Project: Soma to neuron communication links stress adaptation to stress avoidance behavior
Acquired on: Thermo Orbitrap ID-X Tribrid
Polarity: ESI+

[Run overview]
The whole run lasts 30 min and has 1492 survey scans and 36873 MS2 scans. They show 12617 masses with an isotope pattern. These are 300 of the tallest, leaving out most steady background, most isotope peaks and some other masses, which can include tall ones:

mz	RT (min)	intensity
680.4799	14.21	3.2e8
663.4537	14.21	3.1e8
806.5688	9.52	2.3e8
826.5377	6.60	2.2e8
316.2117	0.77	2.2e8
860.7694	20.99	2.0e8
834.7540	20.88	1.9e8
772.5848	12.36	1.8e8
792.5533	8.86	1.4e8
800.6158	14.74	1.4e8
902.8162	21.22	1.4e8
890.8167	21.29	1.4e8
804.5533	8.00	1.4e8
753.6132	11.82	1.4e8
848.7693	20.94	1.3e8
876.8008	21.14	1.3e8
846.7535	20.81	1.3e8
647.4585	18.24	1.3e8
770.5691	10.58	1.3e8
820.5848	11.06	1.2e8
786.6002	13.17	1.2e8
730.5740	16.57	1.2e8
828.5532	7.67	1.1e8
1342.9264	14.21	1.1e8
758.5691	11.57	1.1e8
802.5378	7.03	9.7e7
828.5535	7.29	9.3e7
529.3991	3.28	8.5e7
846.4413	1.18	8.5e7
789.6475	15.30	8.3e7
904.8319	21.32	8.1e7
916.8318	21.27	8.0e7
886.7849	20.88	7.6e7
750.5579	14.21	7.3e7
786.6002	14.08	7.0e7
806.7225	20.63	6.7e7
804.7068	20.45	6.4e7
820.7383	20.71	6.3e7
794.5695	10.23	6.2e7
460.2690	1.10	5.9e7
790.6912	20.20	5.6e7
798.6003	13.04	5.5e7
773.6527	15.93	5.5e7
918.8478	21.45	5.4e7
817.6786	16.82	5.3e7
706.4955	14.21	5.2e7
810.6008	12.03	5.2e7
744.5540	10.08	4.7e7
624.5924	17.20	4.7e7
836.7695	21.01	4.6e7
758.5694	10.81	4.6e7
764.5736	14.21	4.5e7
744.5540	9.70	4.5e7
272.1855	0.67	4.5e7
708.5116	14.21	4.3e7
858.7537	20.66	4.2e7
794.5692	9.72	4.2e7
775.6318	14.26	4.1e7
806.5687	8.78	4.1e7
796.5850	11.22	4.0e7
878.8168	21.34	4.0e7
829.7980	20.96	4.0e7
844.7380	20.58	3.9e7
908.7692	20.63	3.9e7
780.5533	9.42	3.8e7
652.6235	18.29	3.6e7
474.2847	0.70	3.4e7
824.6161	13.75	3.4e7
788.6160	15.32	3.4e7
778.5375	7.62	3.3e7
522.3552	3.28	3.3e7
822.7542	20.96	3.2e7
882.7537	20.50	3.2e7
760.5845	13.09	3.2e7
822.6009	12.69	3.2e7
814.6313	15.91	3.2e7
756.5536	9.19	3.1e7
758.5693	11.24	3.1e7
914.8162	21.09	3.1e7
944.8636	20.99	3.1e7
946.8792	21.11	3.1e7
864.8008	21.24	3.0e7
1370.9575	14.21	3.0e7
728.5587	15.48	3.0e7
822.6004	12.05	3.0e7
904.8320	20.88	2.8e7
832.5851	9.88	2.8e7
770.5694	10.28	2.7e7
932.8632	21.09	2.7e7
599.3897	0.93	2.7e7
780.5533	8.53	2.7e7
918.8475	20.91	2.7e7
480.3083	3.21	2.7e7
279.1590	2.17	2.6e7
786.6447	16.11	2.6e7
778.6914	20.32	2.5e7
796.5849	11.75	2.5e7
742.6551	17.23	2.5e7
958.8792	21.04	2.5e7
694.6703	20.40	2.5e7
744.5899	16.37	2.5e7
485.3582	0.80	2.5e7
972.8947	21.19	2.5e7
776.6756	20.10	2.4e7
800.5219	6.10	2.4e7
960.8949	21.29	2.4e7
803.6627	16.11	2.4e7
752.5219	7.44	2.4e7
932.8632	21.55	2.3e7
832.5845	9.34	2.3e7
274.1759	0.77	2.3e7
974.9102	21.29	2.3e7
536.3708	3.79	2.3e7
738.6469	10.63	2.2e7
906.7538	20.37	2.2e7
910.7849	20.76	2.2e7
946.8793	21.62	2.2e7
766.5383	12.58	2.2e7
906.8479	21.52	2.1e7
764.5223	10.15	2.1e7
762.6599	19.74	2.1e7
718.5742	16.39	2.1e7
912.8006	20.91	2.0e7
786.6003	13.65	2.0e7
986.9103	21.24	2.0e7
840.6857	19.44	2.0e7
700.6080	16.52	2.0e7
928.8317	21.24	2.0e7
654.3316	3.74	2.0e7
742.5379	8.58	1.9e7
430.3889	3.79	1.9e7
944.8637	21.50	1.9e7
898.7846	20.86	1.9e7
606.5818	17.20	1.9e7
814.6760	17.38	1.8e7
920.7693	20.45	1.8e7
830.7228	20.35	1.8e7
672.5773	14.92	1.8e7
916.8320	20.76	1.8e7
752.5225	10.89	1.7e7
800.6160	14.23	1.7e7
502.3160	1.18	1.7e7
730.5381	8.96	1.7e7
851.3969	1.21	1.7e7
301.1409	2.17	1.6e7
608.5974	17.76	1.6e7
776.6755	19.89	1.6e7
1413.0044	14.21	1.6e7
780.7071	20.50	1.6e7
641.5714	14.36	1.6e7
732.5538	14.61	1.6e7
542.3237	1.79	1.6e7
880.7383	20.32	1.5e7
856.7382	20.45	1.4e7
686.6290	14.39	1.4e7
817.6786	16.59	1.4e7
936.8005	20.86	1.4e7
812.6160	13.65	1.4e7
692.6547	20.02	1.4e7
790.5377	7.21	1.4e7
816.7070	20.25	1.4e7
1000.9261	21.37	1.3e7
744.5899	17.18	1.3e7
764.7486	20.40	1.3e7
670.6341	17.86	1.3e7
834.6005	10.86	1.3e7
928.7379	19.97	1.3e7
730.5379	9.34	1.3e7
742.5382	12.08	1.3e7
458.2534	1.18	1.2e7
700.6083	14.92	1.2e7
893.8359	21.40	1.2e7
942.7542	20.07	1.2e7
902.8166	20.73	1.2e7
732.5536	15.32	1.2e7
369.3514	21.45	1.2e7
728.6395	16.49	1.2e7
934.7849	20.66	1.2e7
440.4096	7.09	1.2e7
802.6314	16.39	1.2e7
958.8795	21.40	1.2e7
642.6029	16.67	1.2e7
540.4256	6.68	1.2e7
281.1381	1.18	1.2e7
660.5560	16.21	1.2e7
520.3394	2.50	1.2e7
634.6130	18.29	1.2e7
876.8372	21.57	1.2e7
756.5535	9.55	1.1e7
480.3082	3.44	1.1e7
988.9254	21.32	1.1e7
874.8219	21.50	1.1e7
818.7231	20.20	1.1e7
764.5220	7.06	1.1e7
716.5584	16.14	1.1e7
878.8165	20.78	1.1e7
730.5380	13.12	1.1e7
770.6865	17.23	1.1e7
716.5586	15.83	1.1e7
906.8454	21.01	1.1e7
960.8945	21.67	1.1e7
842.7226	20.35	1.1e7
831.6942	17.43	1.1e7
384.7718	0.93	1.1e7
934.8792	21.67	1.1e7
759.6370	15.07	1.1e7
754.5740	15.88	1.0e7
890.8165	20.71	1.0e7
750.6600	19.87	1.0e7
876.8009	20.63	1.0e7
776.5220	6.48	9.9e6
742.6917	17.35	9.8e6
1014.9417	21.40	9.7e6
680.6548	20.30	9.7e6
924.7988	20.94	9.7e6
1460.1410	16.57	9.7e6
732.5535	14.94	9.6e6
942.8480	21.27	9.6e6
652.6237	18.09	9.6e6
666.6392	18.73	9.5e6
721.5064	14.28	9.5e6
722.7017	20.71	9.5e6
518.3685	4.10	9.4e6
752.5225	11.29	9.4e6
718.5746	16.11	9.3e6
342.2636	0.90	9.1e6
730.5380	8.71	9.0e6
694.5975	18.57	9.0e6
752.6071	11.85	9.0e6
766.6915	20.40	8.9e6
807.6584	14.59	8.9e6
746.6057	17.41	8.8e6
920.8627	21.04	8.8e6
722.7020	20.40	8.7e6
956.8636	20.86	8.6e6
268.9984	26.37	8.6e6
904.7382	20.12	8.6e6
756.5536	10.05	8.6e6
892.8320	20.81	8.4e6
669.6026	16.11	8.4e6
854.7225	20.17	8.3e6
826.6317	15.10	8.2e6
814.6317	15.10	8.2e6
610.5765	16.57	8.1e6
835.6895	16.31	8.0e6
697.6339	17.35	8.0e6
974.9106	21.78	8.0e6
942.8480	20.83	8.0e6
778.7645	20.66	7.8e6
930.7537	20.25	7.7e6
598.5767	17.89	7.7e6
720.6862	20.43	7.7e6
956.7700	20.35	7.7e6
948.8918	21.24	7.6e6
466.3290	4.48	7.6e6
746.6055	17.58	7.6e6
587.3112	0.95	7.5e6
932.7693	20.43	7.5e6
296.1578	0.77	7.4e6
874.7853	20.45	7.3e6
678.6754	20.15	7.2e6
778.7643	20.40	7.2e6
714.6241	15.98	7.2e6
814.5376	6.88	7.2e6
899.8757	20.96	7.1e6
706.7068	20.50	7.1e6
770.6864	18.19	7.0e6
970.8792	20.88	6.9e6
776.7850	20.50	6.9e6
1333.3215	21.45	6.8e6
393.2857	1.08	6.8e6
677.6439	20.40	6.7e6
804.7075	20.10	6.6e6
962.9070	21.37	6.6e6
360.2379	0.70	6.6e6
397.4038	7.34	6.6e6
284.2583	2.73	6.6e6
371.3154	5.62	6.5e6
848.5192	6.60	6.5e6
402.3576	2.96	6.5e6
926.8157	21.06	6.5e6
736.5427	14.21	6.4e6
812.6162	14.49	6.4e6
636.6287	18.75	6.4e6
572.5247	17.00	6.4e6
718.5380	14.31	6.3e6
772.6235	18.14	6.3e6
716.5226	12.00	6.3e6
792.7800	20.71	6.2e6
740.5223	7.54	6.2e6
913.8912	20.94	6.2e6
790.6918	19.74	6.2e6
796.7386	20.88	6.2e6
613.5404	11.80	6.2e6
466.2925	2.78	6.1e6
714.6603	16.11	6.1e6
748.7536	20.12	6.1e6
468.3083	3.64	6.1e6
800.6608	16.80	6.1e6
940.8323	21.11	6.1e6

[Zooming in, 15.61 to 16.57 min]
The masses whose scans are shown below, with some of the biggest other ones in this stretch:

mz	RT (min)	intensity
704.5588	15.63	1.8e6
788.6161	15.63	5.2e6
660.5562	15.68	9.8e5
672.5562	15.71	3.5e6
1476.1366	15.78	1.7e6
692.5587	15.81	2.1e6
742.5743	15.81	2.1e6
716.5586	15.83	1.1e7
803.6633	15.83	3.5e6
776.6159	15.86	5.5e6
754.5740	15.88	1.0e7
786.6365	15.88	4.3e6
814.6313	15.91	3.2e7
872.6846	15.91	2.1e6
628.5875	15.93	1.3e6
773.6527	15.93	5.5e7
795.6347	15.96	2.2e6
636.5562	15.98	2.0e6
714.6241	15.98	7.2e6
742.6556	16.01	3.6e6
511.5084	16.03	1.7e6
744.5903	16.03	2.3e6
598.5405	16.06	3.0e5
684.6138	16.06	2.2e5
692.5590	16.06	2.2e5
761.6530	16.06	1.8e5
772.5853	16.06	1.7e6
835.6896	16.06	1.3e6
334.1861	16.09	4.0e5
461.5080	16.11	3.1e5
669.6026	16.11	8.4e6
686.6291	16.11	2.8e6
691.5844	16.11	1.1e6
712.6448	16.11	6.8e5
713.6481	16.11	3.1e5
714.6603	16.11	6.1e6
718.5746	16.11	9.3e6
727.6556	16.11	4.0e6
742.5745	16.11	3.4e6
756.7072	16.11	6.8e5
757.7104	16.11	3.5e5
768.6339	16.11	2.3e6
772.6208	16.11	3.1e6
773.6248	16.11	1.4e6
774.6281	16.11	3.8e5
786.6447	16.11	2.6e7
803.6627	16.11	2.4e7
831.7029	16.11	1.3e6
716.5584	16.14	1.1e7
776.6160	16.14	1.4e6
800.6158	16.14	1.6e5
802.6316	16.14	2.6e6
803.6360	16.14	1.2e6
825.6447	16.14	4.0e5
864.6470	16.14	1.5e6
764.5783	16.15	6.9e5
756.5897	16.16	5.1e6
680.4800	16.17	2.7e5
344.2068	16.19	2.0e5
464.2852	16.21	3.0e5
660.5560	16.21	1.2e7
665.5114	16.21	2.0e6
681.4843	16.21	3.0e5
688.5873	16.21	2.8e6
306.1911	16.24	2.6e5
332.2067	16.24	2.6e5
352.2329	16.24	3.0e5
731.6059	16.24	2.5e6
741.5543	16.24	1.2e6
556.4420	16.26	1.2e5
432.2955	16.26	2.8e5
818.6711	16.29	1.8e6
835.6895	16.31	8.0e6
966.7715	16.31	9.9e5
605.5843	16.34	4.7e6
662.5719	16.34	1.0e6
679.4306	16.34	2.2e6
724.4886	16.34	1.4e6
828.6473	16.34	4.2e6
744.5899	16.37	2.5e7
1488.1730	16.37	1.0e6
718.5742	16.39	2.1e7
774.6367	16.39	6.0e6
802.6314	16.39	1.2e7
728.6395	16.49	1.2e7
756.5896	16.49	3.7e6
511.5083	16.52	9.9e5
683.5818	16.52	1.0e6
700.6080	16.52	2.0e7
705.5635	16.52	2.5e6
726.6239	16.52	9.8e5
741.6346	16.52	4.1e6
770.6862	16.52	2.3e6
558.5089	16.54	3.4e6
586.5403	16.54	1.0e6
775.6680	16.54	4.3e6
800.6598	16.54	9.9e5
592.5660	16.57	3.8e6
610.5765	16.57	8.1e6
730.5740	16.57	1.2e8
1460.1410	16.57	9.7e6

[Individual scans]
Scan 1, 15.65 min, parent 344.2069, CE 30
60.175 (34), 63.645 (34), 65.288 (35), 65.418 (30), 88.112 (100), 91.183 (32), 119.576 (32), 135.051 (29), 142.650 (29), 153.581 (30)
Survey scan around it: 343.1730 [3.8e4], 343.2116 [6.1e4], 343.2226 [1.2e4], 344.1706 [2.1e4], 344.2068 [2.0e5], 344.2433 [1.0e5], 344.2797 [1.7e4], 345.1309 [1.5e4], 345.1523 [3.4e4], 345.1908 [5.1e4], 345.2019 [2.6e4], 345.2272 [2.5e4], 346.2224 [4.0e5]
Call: Tentative composition C17H30NO6+. Another ion of the same compound would help confirm this. Much of the strong signal is not assigned to this ion.

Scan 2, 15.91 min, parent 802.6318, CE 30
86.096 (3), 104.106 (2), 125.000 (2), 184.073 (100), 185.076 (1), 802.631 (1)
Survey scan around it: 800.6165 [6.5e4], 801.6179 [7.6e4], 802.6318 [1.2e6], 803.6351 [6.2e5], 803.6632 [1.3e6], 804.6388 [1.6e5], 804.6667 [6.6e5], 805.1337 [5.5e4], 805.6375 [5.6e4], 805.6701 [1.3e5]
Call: Level 3: PC 37:1 | C45H88NO8P | [M+H]+. Sum composition; the individual chains are not resolved.
Annotated peaks: 184.073 = C5H15NO4P+ | 802.631 = C45H89NO8P+ precursor

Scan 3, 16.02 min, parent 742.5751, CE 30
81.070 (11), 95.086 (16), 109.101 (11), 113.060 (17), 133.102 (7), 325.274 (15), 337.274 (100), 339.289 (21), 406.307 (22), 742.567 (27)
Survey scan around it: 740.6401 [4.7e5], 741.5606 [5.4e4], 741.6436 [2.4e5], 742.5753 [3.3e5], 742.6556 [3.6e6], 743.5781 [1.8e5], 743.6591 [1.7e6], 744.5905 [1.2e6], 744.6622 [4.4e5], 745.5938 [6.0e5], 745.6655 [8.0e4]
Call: The ion is C42H81NO7P+. (p = 0.98). Likely class: Glycerophospholipids.
Annotated peaks: 81.070 = C6H9+ | 95.086 = C7H11+ | 109.101 = C8H13+ | 113.060 = C6H9O2+ | 325.274 = C20H37O3+ | 337.274 = C21H37O3+ | 339.289 = C21H39O3+ | 406.307 = C21H45NO4P+ | 742.567 = C42H81NO7P+ precursor

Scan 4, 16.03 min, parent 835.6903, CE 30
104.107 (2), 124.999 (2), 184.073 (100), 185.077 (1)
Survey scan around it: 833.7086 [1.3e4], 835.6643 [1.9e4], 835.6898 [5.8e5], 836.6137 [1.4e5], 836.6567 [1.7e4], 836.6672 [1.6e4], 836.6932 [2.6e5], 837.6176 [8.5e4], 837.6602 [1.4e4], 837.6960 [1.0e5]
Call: The ion is C46H96N2O8P+. (p = 0.99). Likely class: Glycerophospholipids.
Annotated peaks: 184.073 = C5H15NO4P+

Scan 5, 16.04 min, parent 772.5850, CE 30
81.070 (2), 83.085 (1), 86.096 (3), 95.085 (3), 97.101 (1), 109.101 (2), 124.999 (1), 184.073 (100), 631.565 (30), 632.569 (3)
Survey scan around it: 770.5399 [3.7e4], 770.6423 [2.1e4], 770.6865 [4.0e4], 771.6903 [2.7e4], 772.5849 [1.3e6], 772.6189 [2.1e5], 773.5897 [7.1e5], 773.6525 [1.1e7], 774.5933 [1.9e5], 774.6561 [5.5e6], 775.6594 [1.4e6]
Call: The ion is C43H83NO8P+. (p = 1.00).
Annotated peaks: 184.073 = C5H15NO4P+ | 631.565 = C41H75O4+

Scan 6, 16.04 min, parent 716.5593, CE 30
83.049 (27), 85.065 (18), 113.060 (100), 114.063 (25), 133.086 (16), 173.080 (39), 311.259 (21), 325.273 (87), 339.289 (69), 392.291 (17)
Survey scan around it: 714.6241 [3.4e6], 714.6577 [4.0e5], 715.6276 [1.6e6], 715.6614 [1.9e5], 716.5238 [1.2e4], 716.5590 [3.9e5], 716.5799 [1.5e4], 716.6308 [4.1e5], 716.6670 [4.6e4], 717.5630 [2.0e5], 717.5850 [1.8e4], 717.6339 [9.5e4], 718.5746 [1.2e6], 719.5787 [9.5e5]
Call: C40H79NO7P+; most likely C40H78NO7P as [M+H]+. No structure assigned. (p = 0.99). Likely class: Glycerophospholipids.
Annotated peaks: 83.049 = C5H7O+ | 85.065 = C5H9O+ | 113.060 = C6H9O2+ | 173.080 = C8H13O4+ | 325.273 = C20H37O3+ | 339.289 = C21H39O3+ | 392.291 = C20H43NO4P+

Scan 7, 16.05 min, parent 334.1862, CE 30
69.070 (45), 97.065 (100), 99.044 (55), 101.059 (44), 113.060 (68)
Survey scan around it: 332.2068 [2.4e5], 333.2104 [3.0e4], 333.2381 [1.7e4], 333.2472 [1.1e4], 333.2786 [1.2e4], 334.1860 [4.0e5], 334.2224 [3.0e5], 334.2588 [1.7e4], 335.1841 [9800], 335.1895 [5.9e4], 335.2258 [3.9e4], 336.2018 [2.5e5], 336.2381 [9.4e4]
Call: The ion is C15H28NO7+. (p = 0.91).
Annotated peaks: 69.070 = C5H9+ | 97.065 = C6H9O+ | 99.044 = C5H7O2+ | 101.059 = C5H9O2+ | 113.060 = C6H9O2+

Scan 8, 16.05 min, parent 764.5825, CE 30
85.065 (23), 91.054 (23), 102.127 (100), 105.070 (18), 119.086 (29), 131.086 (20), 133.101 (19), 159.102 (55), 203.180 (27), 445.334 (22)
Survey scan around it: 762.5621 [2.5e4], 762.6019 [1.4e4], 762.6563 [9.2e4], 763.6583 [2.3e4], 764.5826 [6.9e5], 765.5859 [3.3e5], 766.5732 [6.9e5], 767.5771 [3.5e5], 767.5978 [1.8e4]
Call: The ion is C48H78NO6+. (p = 0.91). Likely class: Glycerolipids.
Annotated peaks: 85.065 = C5H9O+ | 91.054 = C7H7+ | 105.070 = C8H9+ | 119.086 = C9H11+ | 131.086 = C10H11+ | 133.101 = C10H13+ | 159.102 = C8H15O3+ | 203.180 = C15H23+ | 445.334 = C31H43NO+•

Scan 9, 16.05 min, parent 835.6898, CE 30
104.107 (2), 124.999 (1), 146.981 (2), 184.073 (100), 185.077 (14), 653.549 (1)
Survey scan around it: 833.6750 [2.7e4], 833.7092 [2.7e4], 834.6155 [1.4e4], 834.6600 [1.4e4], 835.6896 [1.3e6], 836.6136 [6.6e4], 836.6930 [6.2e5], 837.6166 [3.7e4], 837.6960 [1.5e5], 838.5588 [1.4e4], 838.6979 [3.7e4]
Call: The ion is C46H96N2O8P+. (p = 0.99).
Annotated peaks: 184.073 = C5H15NO4P+

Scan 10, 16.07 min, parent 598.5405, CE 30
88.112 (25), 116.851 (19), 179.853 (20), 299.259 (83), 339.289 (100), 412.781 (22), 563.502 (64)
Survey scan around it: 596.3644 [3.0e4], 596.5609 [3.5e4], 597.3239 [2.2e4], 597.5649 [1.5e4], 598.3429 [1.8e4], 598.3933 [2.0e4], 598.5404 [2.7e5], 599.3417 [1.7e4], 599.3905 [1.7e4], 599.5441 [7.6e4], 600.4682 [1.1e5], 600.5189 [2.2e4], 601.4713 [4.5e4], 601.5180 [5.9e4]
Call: The ion is C36H72NO5+. (p = 1.00).
Annotated peaks: 339.289 = C21H39O3+ | 563.502 = C36H67O4+ loss of H2O + NH3

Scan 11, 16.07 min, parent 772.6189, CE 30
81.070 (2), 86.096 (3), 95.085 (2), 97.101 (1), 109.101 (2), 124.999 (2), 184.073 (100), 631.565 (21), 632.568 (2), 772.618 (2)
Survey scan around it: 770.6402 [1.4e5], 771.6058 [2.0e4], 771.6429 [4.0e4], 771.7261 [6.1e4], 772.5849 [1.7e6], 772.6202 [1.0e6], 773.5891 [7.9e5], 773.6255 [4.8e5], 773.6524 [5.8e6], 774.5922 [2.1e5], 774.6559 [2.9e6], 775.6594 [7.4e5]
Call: Lipid PC O-36:2 (C44H86NO7P, [M+H]+); chains and positions are not fixed. (p = 0.99).
Annotated peaks: 184.073 = C5H15NO4P+ | 631.565 = C41H75O4+ | 772.618 = C44H87NO7P+ precursor

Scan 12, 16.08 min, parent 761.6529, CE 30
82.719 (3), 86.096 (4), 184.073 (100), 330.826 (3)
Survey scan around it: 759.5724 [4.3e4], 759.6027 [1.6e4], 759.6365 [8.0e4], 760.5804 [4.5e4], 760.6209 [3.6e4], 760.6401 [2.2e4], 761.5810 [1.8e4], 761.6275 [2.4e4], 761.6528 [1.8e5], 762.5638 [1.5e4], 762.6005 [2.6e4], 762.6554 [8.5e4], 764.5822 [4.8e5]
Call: C43H90N2O6P+; most likely C43H89N2O6P as [M+H]+. No structure assigned. (p = 0.90).
Annotated peaks: 86.096 = C5H12N+ | 184.073 = C5H15NO4P+

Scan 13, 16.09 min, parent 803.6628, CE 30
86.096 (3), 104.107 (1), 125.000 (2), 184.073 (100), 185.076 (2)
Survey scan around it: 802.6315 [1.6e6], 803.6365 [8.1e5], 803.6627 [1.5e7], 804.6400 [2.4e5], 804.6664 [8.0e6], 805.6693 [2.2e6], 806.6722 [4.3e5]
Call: Tentative composition C45H92N2O7P+. (p = 0.72).
Annotated peaks: 184.073 = C5H15NO4P+

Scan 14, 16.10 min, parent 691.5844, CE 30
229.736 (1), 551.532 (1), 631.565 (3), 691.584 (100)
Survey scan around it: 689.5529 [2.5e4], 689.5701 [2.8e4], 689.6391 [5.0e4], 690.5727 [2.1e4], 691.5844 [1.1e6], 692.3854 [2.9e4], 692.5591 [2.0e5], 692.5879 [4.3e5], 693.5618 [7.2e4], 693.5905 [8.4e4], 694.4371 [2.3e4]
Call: Tentative composition C41H80NaO6+. (p = 0.54).
Annotated peaks: 631.565 = C41H75O4+ | 691.584 = C41H80NaO6+ precursor

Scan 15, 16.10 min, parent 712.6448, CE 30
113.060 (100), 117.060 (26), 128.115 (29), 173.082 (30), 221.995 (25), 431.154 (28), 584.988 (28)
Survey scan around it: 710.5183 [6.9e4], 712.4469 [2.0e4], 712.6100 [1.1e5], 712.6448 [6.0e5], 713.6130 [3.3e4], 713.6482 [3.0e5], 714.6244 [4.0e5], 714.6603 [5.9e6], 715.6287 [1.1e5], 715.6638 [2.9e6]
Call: Tentative composition C43H86NO6+. This scan alone may not settle the call.

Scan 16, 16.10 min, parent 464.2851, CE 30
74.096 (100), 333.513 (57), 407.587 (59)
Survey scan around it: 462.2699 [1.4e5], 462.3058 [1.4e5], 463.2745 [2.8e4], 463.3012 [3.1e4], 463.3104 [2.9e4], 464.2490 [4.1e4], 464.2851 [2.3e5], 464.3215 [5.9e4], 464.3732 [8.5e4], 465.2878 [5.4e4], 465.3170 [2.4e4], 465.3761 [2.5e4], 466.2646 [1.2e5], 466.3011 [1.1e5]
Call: Tentative composition C22H42NO9+. Another ion of the same compound would help confirm this. Much of the strong signal is not assigned to this ion.

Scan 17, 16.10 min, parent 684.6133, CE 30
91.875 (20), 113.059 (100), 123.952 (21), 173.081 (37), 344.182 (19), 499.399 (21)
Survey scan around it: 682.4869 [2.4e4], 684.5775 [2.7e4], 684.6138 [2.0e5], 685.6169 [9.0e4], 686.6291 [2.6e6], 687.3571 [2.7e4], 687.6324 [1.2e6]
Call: Tentative composition C41H82NO6+.
Annotated peaks: 113.059 = C6H9O2+ | 173.081 = C8H13O4+ | 499.399 = C29H55O6+

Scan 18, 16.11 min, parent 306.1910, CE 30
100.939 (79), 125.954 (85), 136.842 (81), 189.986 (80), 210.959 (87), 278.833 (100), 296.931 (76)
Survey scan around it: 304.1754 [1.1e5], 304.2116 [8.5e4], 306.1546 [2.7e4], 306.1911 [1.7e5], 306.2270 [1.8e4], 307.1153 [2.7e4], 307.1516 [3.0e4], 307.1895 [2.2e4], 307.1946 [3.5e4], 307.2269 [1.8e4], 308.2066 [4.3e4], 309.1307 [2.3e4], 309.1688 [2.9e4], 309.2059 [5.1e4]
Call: Tentative composition C14H28NO6+. Another ion of the same compound would help confirm this. Much of the strong signal is not assigned to this ion.

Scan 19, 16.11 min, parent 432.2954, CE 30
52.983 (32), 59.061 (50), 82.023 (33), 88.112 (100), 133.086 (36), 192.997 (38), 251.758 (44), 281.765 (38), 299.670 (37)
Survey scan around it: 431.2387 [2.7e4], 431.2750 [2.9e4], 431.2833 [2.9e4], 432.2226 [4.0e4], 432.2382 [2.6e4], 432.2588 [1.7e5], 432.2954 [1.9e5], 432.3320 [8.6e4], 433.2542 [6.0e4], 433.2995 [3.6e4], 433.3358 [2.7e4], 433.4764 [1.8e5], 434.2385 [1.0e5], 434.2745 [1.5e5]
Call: Tentative composition C22H42NO7+. This scan alone may not settle the call. Much of the strong signal is not assigned to this ion. The spectrum may be mixed.

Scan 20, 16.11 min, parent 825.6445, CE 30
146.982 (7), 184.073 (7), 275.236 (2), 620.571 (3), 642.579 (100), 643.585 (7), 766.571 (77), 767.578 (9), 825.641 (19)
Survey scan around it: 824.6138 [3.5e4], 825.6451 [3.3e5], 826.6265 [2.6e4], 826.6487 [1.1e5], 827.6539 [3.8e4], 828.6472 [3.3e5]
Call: Lipid SM 40:1;O3 (C45H91N2O7P, [M+Na]+); chains and positions are not fixed. (p = 0.97).
Annotated peaks: 146.982 = C2H5NaO4P+ | 642.579 = C40H77NNaO3+ | 766.571 = C42H82NNaO7P+ loss of C3H9N | 825.641 = C45H91N2NaO7P+ precursor

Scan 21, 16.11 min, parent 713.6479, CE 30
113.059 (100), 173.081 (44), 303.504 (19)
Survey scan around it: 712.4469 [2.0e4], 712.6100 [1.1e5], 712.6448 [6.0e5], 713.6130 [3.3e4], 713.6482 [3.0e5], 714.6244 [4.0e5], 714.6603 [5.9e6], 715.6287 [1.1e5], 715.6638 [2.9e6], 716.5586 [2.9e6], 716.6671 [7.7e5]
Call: Tentative composition C43H86NO6+.

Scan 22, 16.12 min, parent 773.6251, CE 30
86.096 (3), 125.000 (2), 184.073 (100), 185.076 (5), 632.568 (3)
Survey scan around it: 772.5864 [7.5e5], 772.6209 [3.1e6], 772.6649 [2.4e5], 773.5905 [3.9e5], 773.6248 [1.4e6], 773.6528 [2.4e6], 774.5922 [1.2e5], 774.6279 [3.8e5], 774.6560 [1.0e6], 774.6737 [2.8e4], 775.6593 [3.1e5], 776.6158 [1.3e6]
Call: Lipid PC O-36:2 (C44H86NO7P, [M+H]+); chains and positions are not fixed. What was isolated is the M+1 isotope of that ion. (p = 0.92) The spectrum may be mixed.

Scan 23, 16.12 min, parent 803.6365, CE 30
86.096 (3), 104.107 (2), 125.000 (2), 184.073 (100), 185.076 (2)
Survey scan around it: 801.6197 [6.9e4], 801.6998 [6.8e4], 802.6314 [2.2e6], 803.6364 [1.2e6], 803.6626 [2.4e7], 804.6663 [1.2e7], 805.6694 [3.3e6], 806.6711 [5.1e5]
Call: Likely the lipid PC 37:1 (C45H88NO8P, [M+H]+). What was isolated is the M+1 isotope of that ion. (p = 0.90) The spectrum may be mixed.

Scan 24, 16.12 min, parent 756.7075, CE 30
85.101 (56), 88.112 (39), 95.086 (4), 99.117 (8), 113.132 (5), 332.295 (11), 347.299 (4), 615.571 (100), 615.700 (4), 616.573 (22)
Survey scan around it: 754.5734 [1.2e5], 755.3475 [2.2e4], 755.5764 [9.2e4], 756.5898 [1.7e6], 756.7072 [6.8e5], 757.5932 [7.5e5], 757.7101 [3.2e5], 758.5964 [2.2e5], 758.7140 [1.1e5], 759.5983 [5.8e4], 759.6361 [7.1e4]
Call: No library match. Ranked ion formulas (unconfirmed): C46H94NO6+ 0.65. If C46H94NO6+: fragments: 332.295 C22H38NO+, 113.132 C8H17+, 99.117 C7H15+, 85.101 C6H13+. The spectrum may be mixed.

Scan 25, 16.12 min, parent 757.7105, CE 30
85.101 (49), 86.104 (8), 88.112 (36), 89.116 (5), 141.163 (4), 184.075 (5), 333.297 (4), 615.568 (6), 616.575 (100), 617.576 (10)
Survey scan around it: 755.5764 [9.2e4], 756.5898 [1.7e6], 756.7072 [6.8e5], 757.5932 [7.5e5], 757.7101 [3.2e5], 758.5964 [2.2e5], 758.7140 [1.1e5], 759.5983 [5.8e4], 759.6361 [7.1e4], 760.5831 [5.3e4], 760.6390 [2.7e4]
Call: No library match. Formula: undetermined. Small ions: 88.112 C5H14N+, 85.101 C6H13+. The spectrum may be mixed.

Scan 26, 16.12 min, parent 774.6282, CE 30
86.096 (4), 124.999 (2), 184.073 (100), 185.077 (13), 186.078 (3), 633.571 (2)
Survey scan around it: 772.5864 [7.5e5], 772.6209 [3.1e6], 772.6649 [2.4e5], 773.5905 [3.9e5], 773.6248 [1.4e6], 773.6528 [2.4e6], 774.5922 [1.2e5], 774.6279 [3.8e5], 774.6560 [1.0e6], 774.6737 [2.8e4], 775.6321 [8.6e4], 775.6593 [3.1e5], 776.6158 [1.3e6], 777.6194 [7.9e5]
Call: Likely the lipid PC O-36:2 (C44H86NO7P, [M+H]+). What was isolated is the M+2 isotope of that ion. (p = 0.84) The spectrum may be mixed.

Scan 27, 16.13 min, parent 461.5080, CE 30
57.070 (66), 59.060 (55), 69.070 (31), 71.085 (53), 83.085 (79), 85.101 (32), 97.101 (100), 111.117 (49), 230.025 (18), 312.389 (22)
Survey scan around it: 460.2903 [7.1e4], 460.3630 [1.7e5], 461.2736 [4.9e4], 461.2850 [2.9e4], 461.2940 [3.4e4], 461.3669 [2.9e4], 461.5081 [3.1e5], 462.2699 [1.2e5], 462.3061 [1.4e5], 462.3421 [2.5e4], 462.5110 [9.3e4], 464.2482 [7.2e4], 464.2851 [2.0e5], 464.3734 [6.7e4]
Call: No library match. Ranked ion formulas (unconfirmed): C33H65+ 0.93. If C33H65+: assigned product ions: 111.117 C8H15+, 97.101 C7H13+, 85.101 C6H13+, 83.085 C6H11+, 71.085 C5H11+, 69.070 C5H9+, 57.070 C4H9+. The spectrum may be mixed.

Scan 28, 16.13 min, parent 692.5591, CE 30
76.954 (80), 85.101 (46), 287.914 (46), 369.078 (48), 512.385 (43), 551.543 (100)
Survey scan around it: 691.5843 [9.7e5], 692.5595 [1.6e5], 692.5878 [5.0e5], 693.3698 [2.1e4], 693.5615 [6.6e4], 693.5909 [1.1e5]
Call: Likely inorganic or metal-containing ion. (p = 0.80) The spectrum may be mixed.

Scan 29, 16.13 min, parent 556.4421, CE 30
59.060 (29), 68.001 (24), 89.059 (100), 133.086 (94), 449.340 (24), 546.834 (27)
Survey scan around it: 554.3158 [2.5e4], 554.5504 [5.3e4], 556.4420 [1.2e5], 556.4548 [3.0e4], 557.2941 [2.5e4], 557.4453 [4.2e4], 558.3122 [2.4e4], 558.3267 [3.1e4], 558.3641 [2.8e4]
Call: [M+NH4]+ of C28H58O9; a weak lead is Octaethylene glycol monododecyl ether, CCCCCCCCCCCCOCCOCCOCCOCCOCCOCCOCCOCCO or something close to it. (p = 0.66). Likely class: Organooxygen compounds. This scan alone may not settle the call.
Annotated peaks: 89.059 = C4H9O2+ | 133.086 = C6H13O3+

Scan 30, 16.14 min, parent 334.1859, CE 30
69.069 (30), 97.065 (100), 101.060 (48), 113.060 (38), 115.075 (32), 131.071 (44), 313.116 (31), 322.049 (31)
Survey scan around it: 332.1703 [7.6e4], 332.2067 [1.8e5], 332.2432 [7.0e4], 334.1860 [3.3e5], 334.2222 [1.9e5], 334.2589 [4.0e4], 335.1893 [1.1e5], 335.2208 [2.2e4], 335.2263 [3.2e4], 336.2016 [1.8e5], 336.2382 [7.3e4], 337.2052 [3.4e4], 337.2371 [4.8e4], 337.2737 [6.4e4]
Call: C15H28NO7+; most likely C15H24O7 as [M+NH4]+. No structure assigned. (p = 0.77).
Annotated peaks: 69.069 = C5H9+ | 97.065 = C6H9O+ | 101.060 = C5H9O2+ | 113.060 = C6H9O2+ | 115.075 = C6H11O2+ | 131.071 = C6H11O3+

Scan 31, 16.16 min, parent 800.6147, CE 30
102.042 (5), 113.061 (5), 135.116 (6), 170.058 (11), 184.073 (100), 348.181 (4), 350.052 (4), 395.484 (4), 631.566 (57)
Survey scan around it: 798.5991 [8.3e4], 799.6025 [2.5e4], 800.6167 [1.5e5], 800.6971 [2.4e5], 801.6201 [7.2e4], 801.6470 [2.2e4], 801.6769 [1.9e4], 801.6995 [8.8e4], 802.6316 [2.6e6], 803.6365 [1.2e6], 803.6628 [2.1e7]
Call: [M+H]+ of C45H86NO8P; a weak lead is CCCCCC=CCC=CCCCCCCCC(=O)OC(COC(=O)CCCCCCCCCCCCCCCCCCC)COP(=O)(O)OCCN(C)C or something close to it. (p = 0.52) Likely class: Glycerophospholipids. The spectrum may be mixed.
Annotated peaks: 135.116 = C10H15+ | 170.058 = C4H13NO4P+ | 184.073 = C5H15NO4P+ | 348.181 = C19H26NO5+ | 631.566 = C41H75O4+

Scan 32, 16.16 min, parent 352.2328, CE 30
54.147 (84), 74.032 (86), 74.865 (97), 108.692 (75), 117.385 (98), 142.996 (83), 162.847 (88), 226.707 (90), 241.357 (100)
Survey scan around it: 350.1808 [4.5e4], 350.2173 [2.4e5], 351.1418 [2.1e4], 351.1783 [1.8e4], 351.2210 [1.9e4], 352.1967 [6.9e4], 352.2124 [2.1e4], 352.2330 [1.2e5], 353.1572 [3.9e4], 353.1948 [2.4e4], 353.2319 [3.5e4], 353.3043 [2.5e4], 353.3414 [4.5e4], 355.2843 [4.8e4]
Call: Tentative composition C16H34NO7+. This scan alone may not settle the call. Much of the strong signal is not assigned to this ion.

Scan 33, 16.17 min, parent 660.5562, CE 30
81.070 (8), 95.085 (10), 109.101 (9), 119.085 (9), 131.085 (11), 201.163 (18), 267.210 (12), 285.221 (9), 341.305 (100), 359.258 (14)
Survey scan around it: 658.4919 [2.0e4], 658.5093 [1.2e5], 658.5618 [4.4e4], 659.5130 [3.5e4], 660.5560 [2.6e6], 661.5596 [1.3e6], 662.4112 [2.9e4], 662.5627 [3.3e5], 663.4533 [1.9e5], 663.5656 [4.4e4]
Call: Level 3: DG 18:0_20:5 | C41H70O5 | [M+NH4]+.
Annotated peaks: 81.070 = C6H9+ | 95.085 = C7H11+ | 109.101 = C8H13+ | 119.085 = C9H11+ | 131.085 = C10H11+ | 201.163 = C15H21+ | 267.210 = C20H27+ | 285.221 = C20H29O+ | 341.305 = C21H41O3+ | 359.258 = C23H35O3+

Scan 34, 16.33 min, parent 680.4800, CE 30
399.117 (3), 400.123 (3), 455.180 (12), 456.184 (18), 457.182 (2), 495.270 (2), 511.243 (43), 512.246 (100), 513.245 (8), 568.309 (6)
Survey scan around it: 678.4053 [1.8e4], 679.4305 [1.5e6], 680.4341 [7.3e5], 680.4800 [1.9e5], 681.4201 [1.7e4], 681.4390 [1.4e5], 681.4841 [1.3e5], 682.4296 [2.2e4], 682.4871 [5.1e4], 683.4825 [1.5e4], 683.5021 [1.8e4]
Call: Tentative composition C42H67NO4P+. This scan alone may not settle the call. Much of the strong signal is not assigned to this ion. The spectrum may be mixed.

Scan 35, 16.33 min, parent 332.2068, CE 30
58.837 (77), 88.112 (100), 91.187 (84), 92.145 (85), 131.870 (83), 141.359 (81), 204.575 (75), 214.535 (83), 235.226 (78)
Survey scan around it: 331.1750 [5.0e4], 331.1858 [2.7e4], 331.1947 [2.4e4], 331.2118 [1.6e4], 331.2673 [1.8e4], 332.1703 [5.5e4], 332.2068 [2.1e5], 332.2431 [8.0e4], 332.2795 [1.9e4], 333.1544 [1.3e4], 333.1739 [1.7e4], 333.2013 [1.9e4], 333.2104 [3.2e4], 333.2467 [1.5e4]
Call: Tentative composition C16H30NO6+. Another ion of the same compound would help confirm this. Much of the strong signal is not assigned to this ion.

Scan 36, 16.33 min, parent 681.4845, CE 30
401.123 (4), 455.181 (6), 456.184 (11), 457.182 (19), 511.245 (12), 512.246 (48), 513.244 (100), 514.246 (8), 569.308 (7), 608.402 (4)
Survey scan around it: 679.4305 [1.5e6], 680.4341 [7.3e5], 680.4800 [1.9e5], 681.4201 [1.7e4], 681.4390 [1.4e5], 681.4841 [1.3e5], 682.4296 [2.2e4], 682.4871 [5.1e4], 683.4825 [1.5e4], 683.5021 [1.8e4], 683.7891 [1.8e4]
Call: Comes out with scan 33, and the two masses fit one molecule, C41H70O5, as [M+NH4]+ there and [M+K]+ here. The ion is then C41H70KO5+.

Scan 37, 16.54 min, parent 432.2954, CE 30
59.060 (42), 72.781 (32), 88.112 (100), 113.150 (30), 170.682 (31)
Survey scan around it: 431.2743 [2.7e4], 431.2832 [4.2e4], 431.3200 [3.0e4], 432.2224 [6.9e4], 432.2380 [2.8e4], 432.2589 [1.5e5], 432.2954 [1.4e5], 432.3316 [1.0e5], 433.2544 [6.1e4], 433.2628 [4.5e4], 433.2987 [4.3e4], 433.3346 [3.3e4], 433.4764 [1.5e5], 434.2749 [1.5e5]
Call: Tentative composition C22H42NO7+. This scan alone may not settle the call. Much of the strong signal is not assigned to this ion. The spectrum may be mixed.

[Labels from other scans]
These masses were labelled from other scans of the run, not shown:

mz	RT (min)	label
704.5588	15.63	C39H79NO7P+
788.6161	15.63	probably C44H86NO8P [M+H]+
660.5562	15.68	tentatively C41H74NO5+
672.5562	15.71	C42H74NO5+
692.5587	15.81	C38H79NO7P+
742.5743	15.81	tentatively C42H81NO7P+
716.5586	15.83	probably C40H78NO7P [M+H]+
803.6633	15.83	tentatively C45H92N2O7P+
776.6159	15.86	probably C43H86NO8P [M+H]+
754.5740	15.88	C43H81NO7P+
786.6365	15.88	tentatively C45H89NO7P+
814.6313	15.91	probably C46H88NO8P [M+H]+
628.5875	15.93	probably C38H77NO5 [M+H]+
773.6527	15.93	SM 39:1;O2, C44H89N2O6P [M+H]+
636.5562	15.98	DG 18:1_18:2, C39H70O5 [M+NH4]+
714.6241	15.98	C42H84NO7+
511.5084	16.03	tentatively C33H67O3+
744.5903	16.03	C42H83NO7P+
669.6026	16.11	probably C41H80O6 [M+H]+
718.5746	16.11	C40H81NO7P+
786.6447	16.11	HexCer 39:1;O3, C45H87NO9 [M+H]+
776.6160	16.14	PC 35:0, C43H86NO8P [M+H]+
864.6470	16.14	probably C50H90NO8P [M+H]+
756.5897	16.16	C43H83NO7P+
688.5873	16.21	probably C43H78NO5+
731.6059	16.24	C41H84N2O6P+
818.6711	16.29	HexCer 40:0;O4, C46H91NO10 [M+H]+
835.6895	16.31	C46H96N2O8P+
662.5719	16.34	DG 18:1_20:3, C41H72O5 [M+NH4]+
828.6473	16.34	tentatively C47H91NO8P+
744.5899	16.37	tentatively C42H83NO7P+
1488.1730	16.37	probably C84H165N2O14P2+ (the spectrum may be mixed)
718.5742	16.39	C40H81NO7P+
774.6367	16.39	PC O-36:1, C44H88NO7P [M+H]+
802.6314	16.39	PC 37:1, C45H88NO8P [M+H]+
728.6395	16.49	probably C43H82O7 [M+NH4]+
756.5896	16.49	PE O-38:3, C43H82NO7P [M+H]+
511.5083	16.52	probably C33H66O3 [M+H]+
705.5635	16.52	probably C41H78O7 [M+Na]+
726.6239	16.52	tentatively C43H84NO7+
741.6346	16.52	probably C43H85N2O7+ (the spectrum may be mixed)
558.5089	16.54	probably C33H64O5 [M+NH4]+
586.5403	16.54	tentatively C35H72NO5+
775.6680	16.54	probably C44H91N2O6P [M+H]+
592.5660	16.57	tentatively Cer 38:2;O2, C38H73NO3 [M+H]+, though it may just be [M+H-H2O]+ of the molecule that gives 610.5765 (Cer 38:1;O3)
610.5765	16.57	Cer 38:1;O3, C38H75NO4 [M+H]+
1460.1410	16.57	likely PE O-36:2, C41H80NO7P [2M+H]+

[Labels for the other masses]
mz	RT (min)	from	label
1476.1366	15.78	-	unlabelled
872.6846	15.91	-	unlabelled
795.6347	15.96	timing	probably [M+Na]+ of the molecule that gives 773.6527 (SM 39:1;O2)
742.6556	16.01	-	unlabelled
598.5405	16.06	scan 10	C36H72NO5+
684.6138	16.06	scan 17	tentatively C41H82NO6+
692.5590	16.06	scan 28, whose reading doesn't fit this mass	unlabelled
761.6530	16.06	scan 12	probably C43H89N2O6P [M+H]+
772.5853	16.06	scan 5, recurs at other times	C43H83NO8P+ (perhaps background, or a peak's tail)
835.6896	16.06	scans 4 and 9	C46H96N2O8P+
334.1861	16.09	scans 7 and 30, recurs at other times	probably C15H24O7 [M+NH4]+ (perhaps background, or a peak's tail)
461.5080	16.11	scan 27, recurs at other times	unlabelled (perhaps background, or a peak's tail)
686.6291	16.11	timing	probably [M+NH4]+ of the molecule that gives 669.6026 (C41H80O6)
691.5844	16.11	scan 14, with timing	probably [M+Na]+ of the molecule that gives 669.6026 (C41H80O6)
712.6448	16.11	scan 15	tentatively C43H86NO6+
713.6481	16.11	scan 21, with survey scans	probably an isotope peak of 712.6448
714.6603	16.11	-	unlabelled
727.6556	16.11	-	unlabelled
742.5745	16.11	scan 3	C42H81NO7P+
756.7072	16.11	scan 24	unlabelled
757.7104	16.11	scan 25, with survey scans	probably an isotope peak of 756.7072
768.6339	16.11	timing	probably [M+H-H2O]+ of the molecule that gives 786.6447 (HexCer 39:1;O3)
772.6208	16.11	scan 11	PC O-36:2, C44H86NO7P [M+H]+
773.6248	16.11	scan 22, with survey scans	probably an isotope peak of 772.6208
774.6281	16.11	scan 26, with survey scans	probably an isotope peak of 772.6208
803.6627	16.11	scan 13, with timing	probably [M+H]+ of the molecule that gives 825.6447 (SM 40:1;O3)
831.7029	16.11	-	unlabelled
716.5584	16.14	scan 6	probably C40H78NO7P [M+H]+
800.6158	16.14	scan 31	tentatively CCCCCC=CCC=CCCCCCCCC(=O)OC(COC(=O)CCCCCCCCCCCCCCCCCCC)COP(=O)(O)OCCN(C)C or an isomer, C45H86NO8P [M+H]+ (the spectrum may be mixed)
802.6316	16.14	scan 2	PC 37:1, C45H88NO8P [M+H]+
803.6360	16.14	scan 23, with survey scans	probably an isotope peak of 802.6316
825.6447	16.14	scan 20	SM 40:1;O3, C45H91N2O7P [M+Na]+
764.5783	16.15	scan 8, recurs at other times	C48H78NO6+ (perhaps background, or a peak's tail)
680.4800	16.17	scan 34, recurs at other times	tentatively C42H67NO4P+ (the spectrum may be mixed) (perhaps background, or a peak's tail)
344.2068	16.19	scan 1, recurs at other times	tentatively C17H30NO6+ (the spectrum may be mixed) (perhaps background, or a peak's tail)
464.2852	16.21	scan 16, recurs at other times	tentatively C22H42NO9+ (the spectrum may be mixed) (perhaps background, or a peak's tail)
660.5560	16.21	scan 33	DG 18:0_20:5, C41H70O5 [M+NH4]+
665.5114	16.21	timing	probably [M+Na]+ of the molecule that gives 660.5560 (DG 18:0_20:5)
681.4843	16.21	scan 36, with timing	probably [M+K]+ of the molecule that gives 660.5560 (DG 18:0_20:5)
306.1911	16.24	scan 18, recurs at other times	tentatively C14H28NO6+ (the spectrum may be mixed) (perhaps background, or a peak's tail)
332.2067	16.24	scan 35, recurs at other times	tentatively C16H30NO6+ (the spectrum may be mixed) (perhaps background, or a peak's tail)
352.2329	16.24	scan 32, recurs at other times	tentatively C16H34NO7+ (the spectrum may be mixed) (perhaps background, or a peak's tail)
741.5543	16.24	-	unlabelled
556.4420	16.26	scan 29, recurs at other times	tentatively Octaethylene glycol monododecyl ether or an isomer, C28H58O9 [M+NH4]+, usually a lab contaminant (perhaps background, or a peak's tail)
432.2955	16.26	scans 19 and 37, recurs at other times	tentatively C22H42NO7+ (the spectrum may be mixed) (perhaps background, or a peak's tail)
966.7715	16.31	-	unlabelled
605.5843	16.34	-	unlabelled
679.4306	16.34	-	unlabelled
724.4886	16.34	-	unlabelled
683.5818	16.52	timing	probably [M+H]+ of the molecule that gives 705.5635 (C41H78O7)
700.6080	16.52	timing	probably [M+NH4]+ of the molecule that gives 705.5635 (C41H78O7)
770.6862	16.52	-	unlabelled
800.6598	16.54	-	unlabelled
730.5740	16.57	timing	probably [M+H]+ of the molecule that gives 1460.1410 (likely PE O-36:2)

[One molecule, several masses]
- At 15.93 min, 2 masses probably come from one molecule, SM 39:1;O2 (C44H89N2O6P): 773.6527 [M+H]+ and 795.6347 [M+Na]+.
- At 16.11 min, 2 masses probably come from one molecule, HexCer 39:1;O3 (C45H87NO9): 786.6447 [M+H]+ and 768.6339 [M+H-H2O]+.
- At 16.11 min, 3 masses probably come from one molecule, C41H80O6: 669.6026 [M+H]+, 691.5844 [M+Na]+ and 686.6291 [M+NH4]+.
- At 16.14 min, 2 masses probably come from one molecule, SM 40:1;O3 (C45H91N2O7P): 825.6447 [M+Na]+ and 803.6627 [M+H]+.
- At 16.21 min, 3 masses probably come from one molecule, DG 18:0_20:5 (C41H70O5): 660.5560 [M+NH4]+, 665.5114 [M+Na]+ and 681.4843 [M+K]+.
- At 16.52 min, 3 masses probably come from one molecule, C41H78O7: 705.5635 [M+Na]+, 683.5818 [M+H]+ and 700.6080 [M+NH4]+.
- At 16.57 min, 2 masses probably come from one molecule, likely PE O-36:2 (C41H80NO7P): 1460.1410 [2M+H]+ and 730.5740 [M+H]+.